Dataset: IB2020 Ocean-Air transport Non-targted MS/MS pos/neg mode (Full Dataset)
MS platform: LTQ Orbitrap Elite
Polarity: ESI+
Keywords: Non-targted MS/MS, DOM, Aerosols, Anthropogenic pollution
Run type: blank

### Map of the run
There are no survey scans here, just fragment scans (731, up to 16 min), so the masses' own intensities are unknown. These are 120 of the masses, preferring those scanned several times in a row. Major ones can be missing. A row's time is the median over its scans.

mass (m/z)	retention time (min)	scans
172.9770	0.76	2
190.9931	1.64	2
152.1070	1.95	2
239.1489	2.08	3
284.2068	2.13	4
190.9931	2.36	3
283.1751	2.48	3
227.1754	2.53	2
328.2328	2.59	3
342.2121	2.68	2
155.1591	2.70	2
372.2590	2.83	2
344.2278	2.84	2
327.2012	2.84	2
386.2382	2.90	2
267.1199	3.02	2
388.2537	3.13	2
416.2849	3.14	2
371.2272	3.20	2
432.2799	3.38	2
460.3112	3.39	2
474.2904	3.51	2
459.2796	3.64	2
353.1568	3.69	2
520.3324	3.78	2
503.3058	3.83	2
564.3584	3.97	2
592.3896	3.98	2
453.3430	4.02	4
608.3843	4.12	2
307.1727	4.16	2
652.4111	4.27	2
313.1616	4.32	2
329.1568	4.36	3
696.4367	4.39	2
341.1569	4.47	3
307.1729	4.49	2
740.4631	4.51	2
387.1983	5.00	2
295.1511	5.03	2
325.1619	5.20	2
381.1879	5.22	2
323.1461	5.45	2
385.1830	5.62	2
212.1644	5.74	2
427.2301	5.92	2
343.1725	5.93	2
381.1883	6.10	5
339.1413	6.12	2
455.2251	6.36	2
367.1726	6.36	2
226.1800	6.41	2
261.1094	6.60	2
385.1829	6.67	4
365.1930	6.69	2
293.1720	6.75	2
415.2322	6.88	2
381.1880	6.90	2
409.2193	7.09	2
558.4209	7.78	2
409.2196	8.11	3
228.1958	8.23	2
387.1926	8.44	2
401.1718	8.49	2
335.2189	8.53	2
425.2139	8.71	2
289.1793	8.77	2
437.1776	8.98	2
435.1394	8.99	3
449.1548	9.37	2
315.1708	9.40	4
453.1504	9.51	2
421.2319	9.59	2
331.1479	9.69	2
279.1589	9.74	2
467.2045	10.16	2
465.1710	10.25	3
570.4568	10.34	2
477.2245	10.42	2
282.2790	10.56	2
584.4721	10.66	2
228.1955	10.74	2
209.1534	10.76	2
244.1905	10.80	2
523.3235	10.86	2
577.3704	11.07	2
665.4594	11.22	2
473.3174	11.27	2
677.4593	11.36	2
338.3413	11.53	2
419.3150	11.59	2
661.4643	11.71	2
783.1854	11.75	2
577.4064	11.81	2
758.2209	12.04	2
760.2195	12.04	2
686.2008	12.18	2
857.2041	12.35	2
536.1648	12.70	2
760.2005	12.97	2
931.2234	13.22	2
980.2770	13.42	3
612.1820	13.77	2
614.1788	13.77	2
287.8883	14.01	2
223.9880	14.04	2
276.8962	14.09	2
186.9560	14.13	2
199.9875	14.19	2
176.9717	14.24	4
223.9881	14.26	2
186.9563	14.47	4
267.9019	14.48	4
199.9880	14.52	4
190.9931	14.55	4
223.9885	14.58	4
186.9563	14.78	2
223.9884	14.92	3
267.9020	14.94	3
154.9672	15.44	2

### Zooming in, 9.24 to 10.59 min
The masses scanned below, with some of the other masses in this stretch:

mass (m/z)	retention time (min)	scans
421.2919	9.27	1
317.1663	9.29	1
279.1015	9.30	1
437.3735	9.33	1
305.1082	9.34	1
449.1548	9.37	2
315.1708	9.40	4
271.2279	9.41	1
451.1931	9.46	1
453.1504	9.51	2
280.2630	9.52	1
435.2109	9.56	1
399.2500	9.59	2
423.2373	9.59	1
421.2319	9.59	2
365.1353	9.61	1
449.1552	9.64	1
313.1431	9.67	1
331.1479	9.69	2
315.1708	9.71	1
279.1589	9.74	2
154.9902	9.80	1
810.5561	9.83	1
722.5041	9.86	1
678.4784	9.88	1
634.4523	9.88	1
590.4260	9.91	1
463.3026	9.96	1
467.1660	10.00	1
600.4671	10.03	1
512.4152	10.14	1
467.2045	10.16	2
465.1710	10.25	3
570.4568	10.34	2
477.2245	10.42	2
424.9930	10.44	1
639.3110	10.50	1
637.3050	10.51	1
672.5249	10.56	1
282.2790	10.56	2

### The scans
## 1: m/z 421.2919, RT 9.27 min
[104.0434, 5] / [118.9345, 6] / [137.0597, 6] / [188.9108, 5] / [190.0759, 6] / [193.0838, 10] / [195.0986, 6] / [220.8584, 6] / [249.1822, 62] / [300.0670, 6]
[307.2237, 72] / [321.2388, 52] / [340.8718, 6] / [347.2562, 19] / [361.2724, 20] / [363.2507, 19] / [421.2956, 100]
By mass alone: 137.0597 C8H9O2+. Ranked ion formulas (unconfirmed): C23H42NaO5+ 0.21. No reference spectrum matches.

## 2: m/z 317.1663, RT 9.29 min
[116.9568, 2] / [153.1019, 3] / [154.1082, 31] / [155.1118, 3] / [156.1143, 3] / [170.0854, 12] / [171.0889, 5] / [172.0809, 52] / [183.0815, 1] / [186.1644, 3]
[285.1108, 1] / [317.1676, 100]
By mass alone: 154.1082 C6H12N5+, 153.1019 C8H13N2O+. Formula: undetermined. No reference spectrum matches.

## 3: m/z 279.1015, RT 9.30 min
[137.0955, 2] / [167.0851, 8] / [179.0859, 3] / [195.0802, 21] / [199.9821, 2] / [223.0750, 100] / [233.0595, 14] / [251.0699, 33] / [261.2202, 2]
Composition C18H15O3+; not identified further. (p = 0.99).
Peak formulas, by exact mass:
- 167.0851 C13H11+
- 195.0802 C14H11O+ loss of C4H4O2
- 223.0750 C15H11O2+ loss of C3H4O
- 233.0595 C16H9O2+ loss of C2H6O
- 251.0699 C16H11O3+ loss of C2H4

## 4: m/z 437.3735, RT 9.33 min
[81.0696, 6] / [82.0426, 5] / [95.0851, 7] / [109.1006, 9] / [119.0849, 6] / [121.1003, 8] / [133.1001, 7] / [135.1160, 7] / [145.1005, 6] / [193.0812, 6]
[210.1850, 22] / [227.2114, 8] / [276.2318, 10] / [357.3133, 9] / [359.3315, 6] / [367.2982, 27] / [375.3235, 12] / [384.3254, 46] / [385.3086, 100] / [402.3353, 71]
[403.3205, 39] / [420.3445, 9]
Mass differences fit H2O + NH3 to 402.3353. Ranked ion formulas (unconfirmed): C26H49N2O3+ 0.88. The first would be C26H48N2O3 as [M+H]+. Assuming C26H49N2O3+: fragment formulas: 420.3445 C26H46NO3+, 402.3353 C26H44NO2+, 384.3254 C26H42NO+, 375.3235 C25H43O2+, 357.3133 C25H41O+, 276.2318 C18H30NO+, 227.2114 C13H27N2O+, 210.1850 C13H24NO+, 145.1005 C11H13+, 135.1160 C10H15+, 133.1001 C10H13+, 121.1003 C9H13+, 119.0849 C9H11+, 109.1006 C8H13+, 95.0851 C7H11+, 81.0696 C6H9+. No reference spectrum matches.

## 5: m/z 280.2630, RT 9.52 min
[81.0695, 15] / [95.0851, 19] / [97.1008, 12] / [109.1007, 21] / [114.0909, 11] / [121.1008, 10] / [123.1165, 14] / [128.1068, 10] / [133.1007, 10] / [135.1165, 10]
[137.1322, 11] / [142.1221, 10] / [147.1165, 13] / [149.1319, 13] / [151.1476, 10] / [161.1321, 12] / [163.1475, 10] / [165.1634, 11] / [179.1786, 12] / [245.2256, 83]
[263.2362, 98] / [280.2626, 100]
Tentatively the lipid FA 18:2 amide (C18H33NO, [M+H]+). (p = 0.69).
Peak formulas, by exact mass:
- 81.0695 C6H9+
- 95.0851 C7H11+
- 97.1008 C7H13+
- 109.1007 C8H13+
- 114.0909 C6H12NO+
- 121.1008 C9H13+
- 123.1165 C9H15+
- 128.1068 C7H14NO+
- 133.1007 C10H13+
- 135.1165 C10H15+
- 137.1322 C10H17+
- 142.1221 C8H16NO+
- 147.1165 C11H15+
- 149.1319 C11H17+
- 151.1476 C11H19+
- 163.1475 C12H19+
- 165.1634 C12H21+
- 179.1786 C13H23+
- 245.2256 C18H29+ loss of H2O + NH3
- 263.2362 C18H31O+ loss of NH3
- 280.2626 C18H34NO+ precursor

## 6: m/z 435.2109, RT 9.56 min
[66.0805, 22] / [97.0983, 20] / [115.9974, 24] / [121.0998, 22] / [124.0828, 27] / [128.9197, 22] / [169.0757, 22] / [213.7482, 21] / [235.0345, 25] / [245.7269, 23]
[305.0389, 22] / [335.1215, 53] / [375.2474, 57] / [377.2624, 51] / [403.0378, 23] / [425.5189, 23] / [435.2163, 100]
Best ion formula, uncertain: C18H37NaO8P+. This scan alone may not settle the call.

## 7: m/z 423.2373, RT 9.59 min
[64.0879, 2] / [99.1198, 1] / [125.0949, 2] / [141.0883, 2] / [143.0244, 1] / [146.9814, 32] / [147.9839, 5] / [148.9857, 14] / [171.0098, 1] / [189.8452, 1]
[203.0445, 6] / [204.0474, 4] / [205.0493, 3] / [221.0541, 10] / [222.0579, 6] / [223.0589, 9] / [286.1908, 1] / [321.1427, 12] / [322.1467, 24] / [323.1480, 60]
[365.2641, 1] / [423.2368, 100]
Best ion formula, uncertain: C18H39NaO7P+. What was isolated is the M+2 isotope of that ion.

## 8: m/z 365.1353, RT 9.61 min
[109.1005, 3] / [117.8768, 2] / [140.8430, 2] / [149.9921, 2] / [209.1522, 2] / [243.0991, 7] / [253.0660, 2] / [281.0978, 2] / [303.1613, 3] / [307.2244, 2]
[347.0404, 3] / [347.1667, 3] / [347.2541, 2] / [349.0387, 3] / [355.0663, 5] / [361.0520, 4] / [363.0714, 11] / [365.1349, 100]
Best ion formula, uncertain: C20H22NaO5+. This scan alone may not settle the call.

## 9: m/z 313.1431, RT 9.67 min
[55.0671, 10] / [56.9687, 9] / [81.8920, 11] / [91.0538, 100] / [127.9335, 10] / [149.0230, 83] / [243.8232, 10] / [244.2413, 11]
Tentatively Benzyl butyl phthalate, CCCCOC(=O)c1ccccc1C(=O)OCc1ccccc1 or a related isomer (C19H20O4, [M+H]+). (p = 0.66).
Peak formulas, by exact mass:
- 91.0538 C7H7+
- 149.0230 C8H5O3+

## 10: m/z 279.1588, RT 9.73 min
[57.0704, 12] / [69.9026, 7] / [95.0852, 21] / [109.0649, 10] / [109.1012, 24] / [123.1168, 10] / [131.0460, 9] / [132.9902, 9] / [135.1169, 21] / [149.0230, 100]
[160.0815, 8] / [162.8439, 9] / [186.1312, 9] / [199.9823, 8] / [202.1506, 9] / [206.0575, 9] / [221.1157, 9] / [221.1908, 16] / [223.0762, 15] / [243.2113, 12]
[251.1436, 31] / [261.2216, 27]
Ion C16H23O4+, likely [M+H]+ of C16H22O4; structure open. (p = 0.86). Class: Benzene and substituted derivatives.
Peak formulas, by exact mass:
- 57.0704 C4H9+
- 95.0852 C7H11+
- 109.0649 C7H9O+
- 109.1012 C8H13+
- 123.1168 C9H15+
- 135.1169 C10H15+
- 149.0230 C8H5O3+
- 221.1157 C13H17O3+ loss of C3H6O
Possible structures for C16H22O4 [M+H]+ (probability):
- Dibutyl phthalate, CCCCOC(=O)c1ccccc1C(=O)OCCCC (29%)
- Diisobutyl phthalate, CC(C)COC(=O)c1ccccc1C(=O)OCC(C)C (6%)
- Octyl hydrogen phthalate, CCCCCCCCOC(=O)c1ccccc1C(=O)O (4%)
- other (61%)

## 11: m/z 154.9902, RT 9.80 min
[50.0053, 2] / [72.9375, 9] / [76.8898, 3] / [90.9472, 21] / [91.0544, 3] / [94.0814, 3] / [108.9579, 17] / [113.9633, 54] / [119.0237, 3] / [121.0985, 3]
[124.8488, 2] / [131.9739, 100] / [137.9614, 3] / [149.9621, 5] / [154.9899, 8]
Reads as inorganic or metal-containing ion. (p = 0.80)

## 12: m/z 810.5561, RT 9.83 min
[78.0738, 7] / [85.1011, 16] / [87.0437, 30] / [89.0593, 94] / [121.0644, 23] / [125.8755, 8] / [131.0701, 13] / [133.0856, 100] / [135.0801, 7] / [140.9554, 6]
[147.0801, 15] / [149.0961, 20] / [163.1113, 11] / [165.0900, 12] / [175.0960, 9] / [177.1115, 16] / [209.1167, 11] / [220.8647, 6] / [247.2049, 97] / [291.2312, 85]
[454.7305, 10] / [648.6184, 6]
Tentatively CCCCCCCCCc1ccc(OCCOCCOCCOCCOCCOCCOCCOCCOCCOCCOCCOCCOCCO)cc1 or a related isomer (C41H76O14, [M+NH4]+). (p = 0.52).
Peak formulas, by exact mass:
- 85.1011 C6H13+
- 87.0437 C4H7O2+
- 89.0593 C4H9O2+
- 121.0644 C8H9O+
- 131.0701 C6H11O3+
- 133.0856 C6H13O3+
- 135.0801 C9H11O+
- 147.0801 C10H11O+
- 149.0961 C10H13O+
- 163.1113 C11H15O+
- 165.0900 C10H13O2+
- 175.0960 C8H15O4+
- 177.1115 C8H17O4+
- 209.1167 C12H17O3+
- 247.2049 C17H27O+
- 291.2312 C19H31O2+
Possible structures for C41H76O14 [M+NH4]+ (probability):
- CCCCCCCCCc1ccc(OCCOCCOCCOCCOCCOCCOCCOCCOCCOCCOCCOCCOCCO)cc1 (38%)
- CCC(C)CCC(CC)c1ccc(OCCOCCOCCOCCOCCOCCOCCOCCOCCOCCOCCOCCOCCO)cc1 (6%)
- CCCCCCC(C)(C)c1ccc(OCCOCCOCCOCCOCCOCCOCCOCCOCCOCCOCCOCCOCCO)cc1 (5%)
- CCCCCC(C)(CC)c1ccc(OCCOCCOCCOCCOCCOCCOCCOCCOCCOCCOCCOCCOCCO)cc1 (4%)
- other (47%)

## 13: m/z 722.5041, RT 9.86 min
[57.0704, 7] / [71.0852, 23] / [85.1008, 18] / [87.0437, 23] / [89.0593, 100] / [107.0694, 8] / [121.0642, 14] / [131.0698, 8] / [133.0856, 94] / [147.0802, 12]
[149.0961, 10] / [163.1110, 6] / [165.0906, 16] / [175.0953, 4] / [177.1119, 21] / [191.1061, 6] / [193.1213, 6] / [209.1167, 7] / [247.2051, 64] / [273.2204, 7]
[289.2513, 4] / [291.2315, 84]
Tentatively CCCCCCCCCc1ccc(OCCOCCOCCOCCOCCOCCOCCOCCOCCOCCOCCO)cc1 or a related isomer (C37H68O12, [M+NH4]+). (p = 0.53).
Peak formulas, by exact mass:
- 57.0704 C4H9+
- 71.0852 C5H11+
- 85.1008 C6H13+
- 87.0437 C4H7O2+
- 89.0593 C4H9O2+
- 107.0694 C4H11O3+
- 121.0642 C8H9O+
- 131.0698 C6H11O3+
- 133.0856 C6H13O3+
- 147.0802 C10H11O+
- 149.0961 C10H13O+
- 163.1110 C11H15O+
- 165.0906 C10H13O2+
- 177.1119 C8H17O4+
- 191.1061 C12H15O2+
- 193.1213 C12H17O2+
- 209.1167 C12H17O3+
- 247.2051 C17H27O+
- 273.2204 C19H29O+
- 291.2315 C19H31O2+
Possible structures for C37H68O12 [M+NH4]+ (probability):
- CCCCCCCCCc1ccc(OCCOCCOCCOCCOCCOCCOCCOCCOCCOCCOCCO)cc1 (37%)
- CCCCCCC(C)(C)c1ccc(OCCOCCOCCOCCOCCOCCOCCOCCOCCOCCOCCO)cc1 (11%)
- CCC(C)CCC(CC)c1ccc(OCCOCCOCCOCCOCCOCCOCCOCCOCCOCCOCCO)cc1 (6%)
- other (46%)

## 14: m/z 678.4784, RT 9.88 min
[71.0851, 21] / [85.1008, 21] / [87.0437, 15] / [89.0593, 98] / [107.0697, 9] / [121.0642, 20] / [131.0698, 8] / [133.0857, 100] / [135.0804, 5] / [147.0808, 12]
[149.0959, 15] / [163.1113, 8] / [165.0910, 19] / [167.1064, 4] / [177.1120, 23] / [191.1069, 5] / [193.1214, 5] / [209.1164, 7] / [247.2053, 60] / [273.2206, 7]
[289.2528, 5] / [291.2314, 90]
Tentatively CCCCCCCCCc1ccc(OCCOCCOCCOCCOCCOCCOCCOCCOCCOCCO)cc1 or a related isomer (C35H64O11, [M+NH4]+). (p = 0.52).
Peak formulas, by exact mass:
- 71.0851 C5H11+
- 85.1008 C6H13+
- 87.0437 C4H7O2+
- 89.0593 C4H9O2+
- 107.0697 C4H11O3+
- 121.0642 C8H9O+
- 131.0698 C6H11O3+
- 133.0857 C6H13O3+
- 135.0804 C9H11O+
- 147.0808 C10H11O+
- 149.0959 C10H13O+
- 163.1113 C11H15O+
- 165.0910 C10H13O2+
- 167.1064 C10H15O2+
- 177.1120 C8H17O4+
- 191.1069 C12H15O2+
- 193.1214 C12H17O2+
- 209.1164 C12H17O3+
- 247.2053 C17H27O+
- 273.2206 C19H29O+
- 291.2314 C19H31O2+
Possible structures for C35H64O11 [M+NH4]+ (probability):
- CCCCCCCCCc1ccc(OCCOCCOCCOCCOCCOCCOCCOCCOCCOCCO)cc1 (17%)
- CCCCCCC(C)(C)c1ccc(OCCOCCOCCOCCOCCOCCOCCOCCOCCOCCO)cc1 (14%)
- CC(C)CC(C)CC(C)c1ccc(OCCOCCOCCOCCOCCOCCOCCOCCOCCOCCO)cc1 (6%)
- other (63%)

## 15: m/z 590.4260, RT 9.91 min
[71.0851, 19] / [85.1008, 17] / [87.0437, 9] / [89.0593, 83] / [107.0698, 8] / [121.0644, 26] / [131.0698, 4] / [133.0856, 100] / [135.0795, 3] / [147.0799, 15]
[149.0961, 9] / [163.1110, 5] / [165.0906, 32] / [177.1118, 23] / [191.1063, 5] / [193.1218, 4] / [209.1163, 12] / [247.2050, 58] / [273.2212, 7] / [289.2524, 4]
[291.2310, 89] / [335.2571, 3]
Tentatively CCCCCCCCCc1ccc(OCCOCCOCCOCCOCCOCCOCCOCCO)cc1 or a related isomer (C31H56O9, [M+NH4]+). (p = 0.52).
Peak formulas, by exact mass:
- 71.0851 C5H11+
- 85.1008 C6H13+
- 87.0437 C4H7O2+
- 107.0698 C4H11O3+
- 121.0644 C8H9O+
- 147.0799 C10H11O+
- 149.0961 C10H13O+
- 163.1110 C11H15O+
- 165.0906 C10H13O2+
- 191.1063 C12H15O2+
- 209.1163 C12H17O3+
- 247.2050 C17H27O+
- 273.2212 C19H29O+
- 289.2524 C20H33O+
- 291.2310 C19H31O2+
Possible structures for C31H56O9 [M+NH4]+ (probability):
- CCCCCCCCCc1ccc(OCCOCCOCCOCCOCCOCCOCCOCCO)cc1 (30%)
- CCCCCCC(C)(C)c1ccc(OCCOCCOCCOCCOCCOCCOCCOCCO)cc1 (20%)
- other (50%)

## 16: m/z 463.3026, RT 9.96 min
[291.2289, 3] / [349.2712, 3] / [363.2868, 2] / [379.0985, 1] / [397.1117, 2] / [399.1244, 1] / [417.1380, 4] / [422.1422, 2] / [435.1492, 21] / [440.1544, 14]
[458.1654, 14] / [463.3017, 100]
Composition C25H44NaO6+; not identified further. This ion alone may not settle the call.

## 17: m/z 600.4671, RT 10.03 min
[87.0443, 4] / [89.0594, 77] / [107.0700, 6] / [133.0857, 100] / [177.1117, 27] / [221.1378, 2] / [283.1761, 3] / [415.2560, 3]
[M+NH4]+ of C30H62O10; probably Polidocanol, CCCCCCCCCCCCOCCOCCOCCOCCOCCOCCOCCOCCOCCO or a near isomer. (p = 0.86). Class: Organooxygen compounds.
Peak formulas, by exact mass:
- 87.0443 C4H7O2+
- 89.0594 C4H9O2+
- 107.0700 C4H11O3+
- 133.0857 C6H13O3+
- 177.1117 C8H17O4+

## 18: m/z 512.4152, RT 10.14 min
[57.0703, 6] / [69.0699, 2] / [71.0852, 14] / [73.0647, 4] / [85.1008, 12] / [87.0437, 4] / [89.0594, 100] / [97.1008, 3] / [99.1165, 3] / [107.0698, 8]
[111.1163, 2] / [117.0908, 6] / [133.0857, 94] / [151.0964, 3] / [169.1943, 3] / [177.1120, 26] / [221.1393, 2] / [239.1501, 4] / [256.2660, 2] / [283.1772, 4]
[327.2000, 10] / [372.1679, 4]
Tentatively Dodecylheptaglycol, CCCCCCCCCCCCOCCOCCOCCOCCOCCOCCOCCO or a related isomer (C26H54O8, [M+NH4]+). (p = 0.69). Class: Organooxygen compounds.
Peak formulas, by exact mass:
- 57.0703 C4H9+
- 71.0852 C5H11+
- 85.1008 C6H13+
- 89.0594 C4H9O2+
- 107.0698 C4H11O3+
- 117.0908 C6H13O2+
- 133.0857 C6H13O3+
- 177.1120 C8H17O4+
- 327.2000 C14H31O8+

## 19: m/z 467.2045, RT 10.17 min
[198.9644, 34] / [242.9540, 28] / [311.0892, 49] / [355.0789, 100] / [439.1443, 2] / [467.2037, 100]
Ranked ion formulas (unconfirmed): C19H35N2O9S+ 0.15. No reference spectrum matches.

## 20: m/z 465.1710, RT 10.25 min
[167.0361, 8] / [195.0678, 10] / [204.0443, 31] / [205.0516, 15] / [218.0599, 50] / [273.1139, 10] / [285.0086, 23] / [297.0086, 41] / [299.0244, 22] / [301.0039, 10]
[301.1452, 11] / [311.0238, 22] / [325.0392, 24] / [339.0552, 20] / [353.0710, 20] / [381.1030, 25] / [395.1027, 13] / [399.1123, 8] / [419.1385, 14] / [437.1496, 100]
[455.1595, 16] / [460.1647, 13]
Formula: undetermined. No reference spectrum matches.

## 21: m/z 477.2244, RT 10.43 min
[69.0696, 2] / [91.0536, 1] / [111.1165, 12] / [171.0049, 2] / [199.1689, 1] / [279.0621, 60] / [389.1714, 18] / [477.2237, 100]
Tentatively CC(C)C(=O)OCC(C)(C)C(OC(=O)c1ccccc1C(=O)OCc1ccccc1)C(C)C or a related isomer (C27H34O6, [M+Na]+). (p = 0.55).
Peak formulas, by exact mass:
- 111.1165 C8H15+
- 279.0621 C15H12NaO4+
- 389.1714 C23H26NaO4+ loss of C4H8O2
- 477.2237 C27H34NaO6+ precursor

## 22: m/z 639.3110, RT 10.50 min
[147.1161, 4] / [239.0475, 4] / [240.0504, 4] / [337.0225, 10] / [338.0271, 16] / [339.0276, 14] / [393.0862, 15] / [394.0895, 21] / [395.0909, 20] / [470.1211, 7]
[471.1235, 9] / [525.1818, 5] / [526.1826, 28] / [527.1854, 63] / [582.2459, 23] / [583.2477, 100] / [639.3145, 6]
Best ion formula, uncertain: C33H51O8P2+. What was isolated is the M+2 isotope of that ion.

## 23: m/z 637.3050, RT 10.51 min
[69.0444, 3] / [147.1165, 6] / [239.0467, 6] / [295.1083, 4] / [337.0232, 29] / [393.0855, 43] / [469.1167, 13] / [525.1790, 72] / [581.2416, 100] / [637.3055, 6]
Tentatively CC(C)(C)c1ccc(OP2(=O)OCC3(CO2)COP(=O)(Oc2ccc(C(C)(C)C)cc2C(C)(C)C)OC3)c(C(C)(C)C)c1 (C33H50O8P2, [M+H]+). This scan alone may not settle the call. (p = 0.60).
Peak formulas, by exact mass:
- 147.1165 C11H15+
- 239.0467 C11H12O4P+
- 295.1083 C15H20O4P+
- 337.0232 C11H15O8P2+
- 393.0855 C15H23O8P2+
- 469.1167 C21H27O8P2+
- 525.1790 C25H35O8P2+
- 581.2416 C29H43O8P2+ loss of C4H8
- 637.3055 C33H51O8P2+ precursor
Possible structures for C33H50O8P2 [M+H]+ (probability):
- CC(C)(C)c1ccc(OP2(=O)OCC3(CO2)COP(=O)(Oc2ccc(C(C)(C)C)cc2C(C)(C)C)OC3)c(C(C)(C)C)c1 (60%)
- other (40%)

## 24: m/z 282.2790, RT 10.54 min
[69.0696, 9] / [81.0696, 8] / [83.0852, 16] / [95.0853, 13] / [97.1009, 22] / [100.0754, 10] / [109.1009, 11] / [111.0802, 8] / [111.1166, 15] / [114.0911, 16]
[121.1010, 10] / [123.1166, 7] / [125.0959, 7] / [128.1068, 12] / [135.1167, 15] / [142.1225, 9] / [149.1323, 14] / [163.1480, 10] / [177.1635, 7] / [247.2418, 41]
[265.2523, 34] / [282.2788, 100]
Tentatively the lipid FA 18:1 amide (C18H35NO, [M+H]+). (p = 0.53).
Peak formulas, by exact mass:
- 69.0696 C5H9+
- 81.0696 C6H9+
- 83.0852 C6H11+
- 95.0853 C7H11+
- 97.1009 C7H13+
- 100.0754 C5H10NO+
- 109.1009 C8H13+
- 111.0802 C7H11O+
- 111.1166 C8H15+
- 114.0911 C6H12NO+
- 121.1010 C9H13+
- 123.1166 C9H15+
- 125.0959 C8H13O+
- 128.1068 C7H14NO+
- 135.1167 C10H15+
- 142.1225 C8H16NO+
- 149.1323 C11H17+
- 247.2418 C18H31+ loss of H2O + NH3
- 265.2523 C18H33O+ loss of NH3
- 282.2788 C18H36NO+ precursor

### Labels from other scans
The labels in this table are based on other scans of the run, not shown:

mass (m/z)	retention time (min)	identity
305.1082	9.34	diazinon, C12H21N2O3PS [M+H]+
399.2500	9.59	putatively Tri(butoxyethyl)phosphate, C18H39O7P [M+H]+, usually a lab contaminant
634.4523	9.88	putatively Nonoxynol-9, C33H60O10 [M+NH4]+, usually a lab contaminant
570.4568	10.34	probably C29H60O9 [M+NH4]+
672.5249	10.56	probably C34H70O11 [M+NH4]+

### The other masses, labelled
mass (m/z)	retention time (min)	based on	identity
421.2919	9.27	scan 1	unlabelled
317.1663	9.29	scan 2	unlabelled
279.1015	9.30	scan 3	C18H15O3+
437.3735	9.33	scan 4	unlabelled
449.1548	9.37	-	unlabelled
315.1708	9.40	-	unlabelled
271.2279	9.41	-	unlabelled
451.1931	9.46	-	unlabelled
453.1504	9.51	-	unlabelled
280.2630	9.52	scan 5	tentatively FA 18:2 amide, C18H33NO [M+H]+
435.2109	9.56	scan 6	tentatively C18H37NaO8P+
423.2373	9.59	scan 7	perhaps an isotope peak of C18H39NaO7P+
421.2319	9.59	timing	probably [M+Na]+ of the molecule that gives 399.2500 (putatively Tri(butoxyethyl)phosphate), usually a lab contaminant
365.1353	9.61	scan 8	tentatively C20H22NaO5+
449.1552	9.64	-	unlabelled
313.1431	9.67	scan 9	tentatively Benzyl butyl phthalate or an isomer, C19H20O4 [M+H]+, usually a lab contaminant
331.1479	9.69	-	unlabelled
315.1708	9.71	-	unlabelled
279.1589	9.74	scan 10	probably C16H22O4 [M+H]+
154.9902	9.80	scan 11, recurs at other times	probably an inorganic or metal-containing ion (perhaps background, or a peak's tail)
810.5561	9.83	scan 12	tentatively CCCCCCCCCc1ccc(OCCOCCOCCOCCOCCOCCOCCOCCOCCOCCOCCOCCOCCO)cc1 or an isomer, C41H76O14 [M+NH4]+, usually a lab contaminant
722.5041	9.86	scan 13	tentatively CCCCCCCCCc1ccc(OCCOCCOCCOCCOCCOCCOCCOCCOCCOCCOCCO)cc1 or an isomer, C37H68O12 [M+NH4]+, usually a lab contaminant
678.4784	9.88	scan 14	tentatively CCCCCCCCCc1ccc(OCCOCCOCCOCCOCCOCCOCCOCCOCCOCCO)cc1 or an isomer, C35H64O11 [M+NH4]+, usually a lab contaminant
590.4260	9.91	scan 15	tentatively CCCCCCCCCc1ccc(OCCOCCOCCOCCOCCOCCOCCOCCO)cc1 or an isomer, C31H56O9 [M+NH4]+, usually a lab contaminant
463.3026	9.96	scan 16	probably C25H44NaO6+
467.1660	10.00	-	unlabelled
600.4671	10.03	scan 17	likely Polidocanol or an isomer, C30H62O10 [M+NH4]+, usually a lab contaminant
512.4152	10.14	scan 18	tentatively Dodecylheptaglycol or an isomer, C26H54O8 [M+NH4]+, usually a lab contaminant
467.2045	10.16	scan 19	unlabelled
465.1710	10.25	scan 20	unlabelled
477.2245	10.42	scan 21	tentatively CC(C)C(=O)OCC(C)(C)C(OC(=O)c1ccccc1C(=O)OCc1ccccc1)C(C)C or an isomer, C27H34O6 [M+Na]+, usually a lab contaminant
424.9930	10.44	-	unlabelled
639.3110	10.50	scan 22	perhaps an isotope peak of C33H51O8P2+
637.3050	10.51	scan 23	tentatively CC(C)(C)c1ccc(OP2(=O)OCC3(CO2)COP(=O)(Oc2ccc(C(C)(C)C)cc2C(C)(C)C)OC3)c(C(C)(C)C)c1, C33H50O8P2 [M+H]+, usually a lab contaminant
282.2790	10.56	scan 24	tentatively FA 18:1 amide, C18H35NO [M+H]+, usually a lab contaminant

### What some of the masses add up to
- At 9.59 min, 2 masses probably come from one molecule, putatively Tri(butoxyethyl)phosphate (C18H39O7P), usually a lab contaminant: 399.2500 [M+H]+ and 421.2319 [M+Na]+.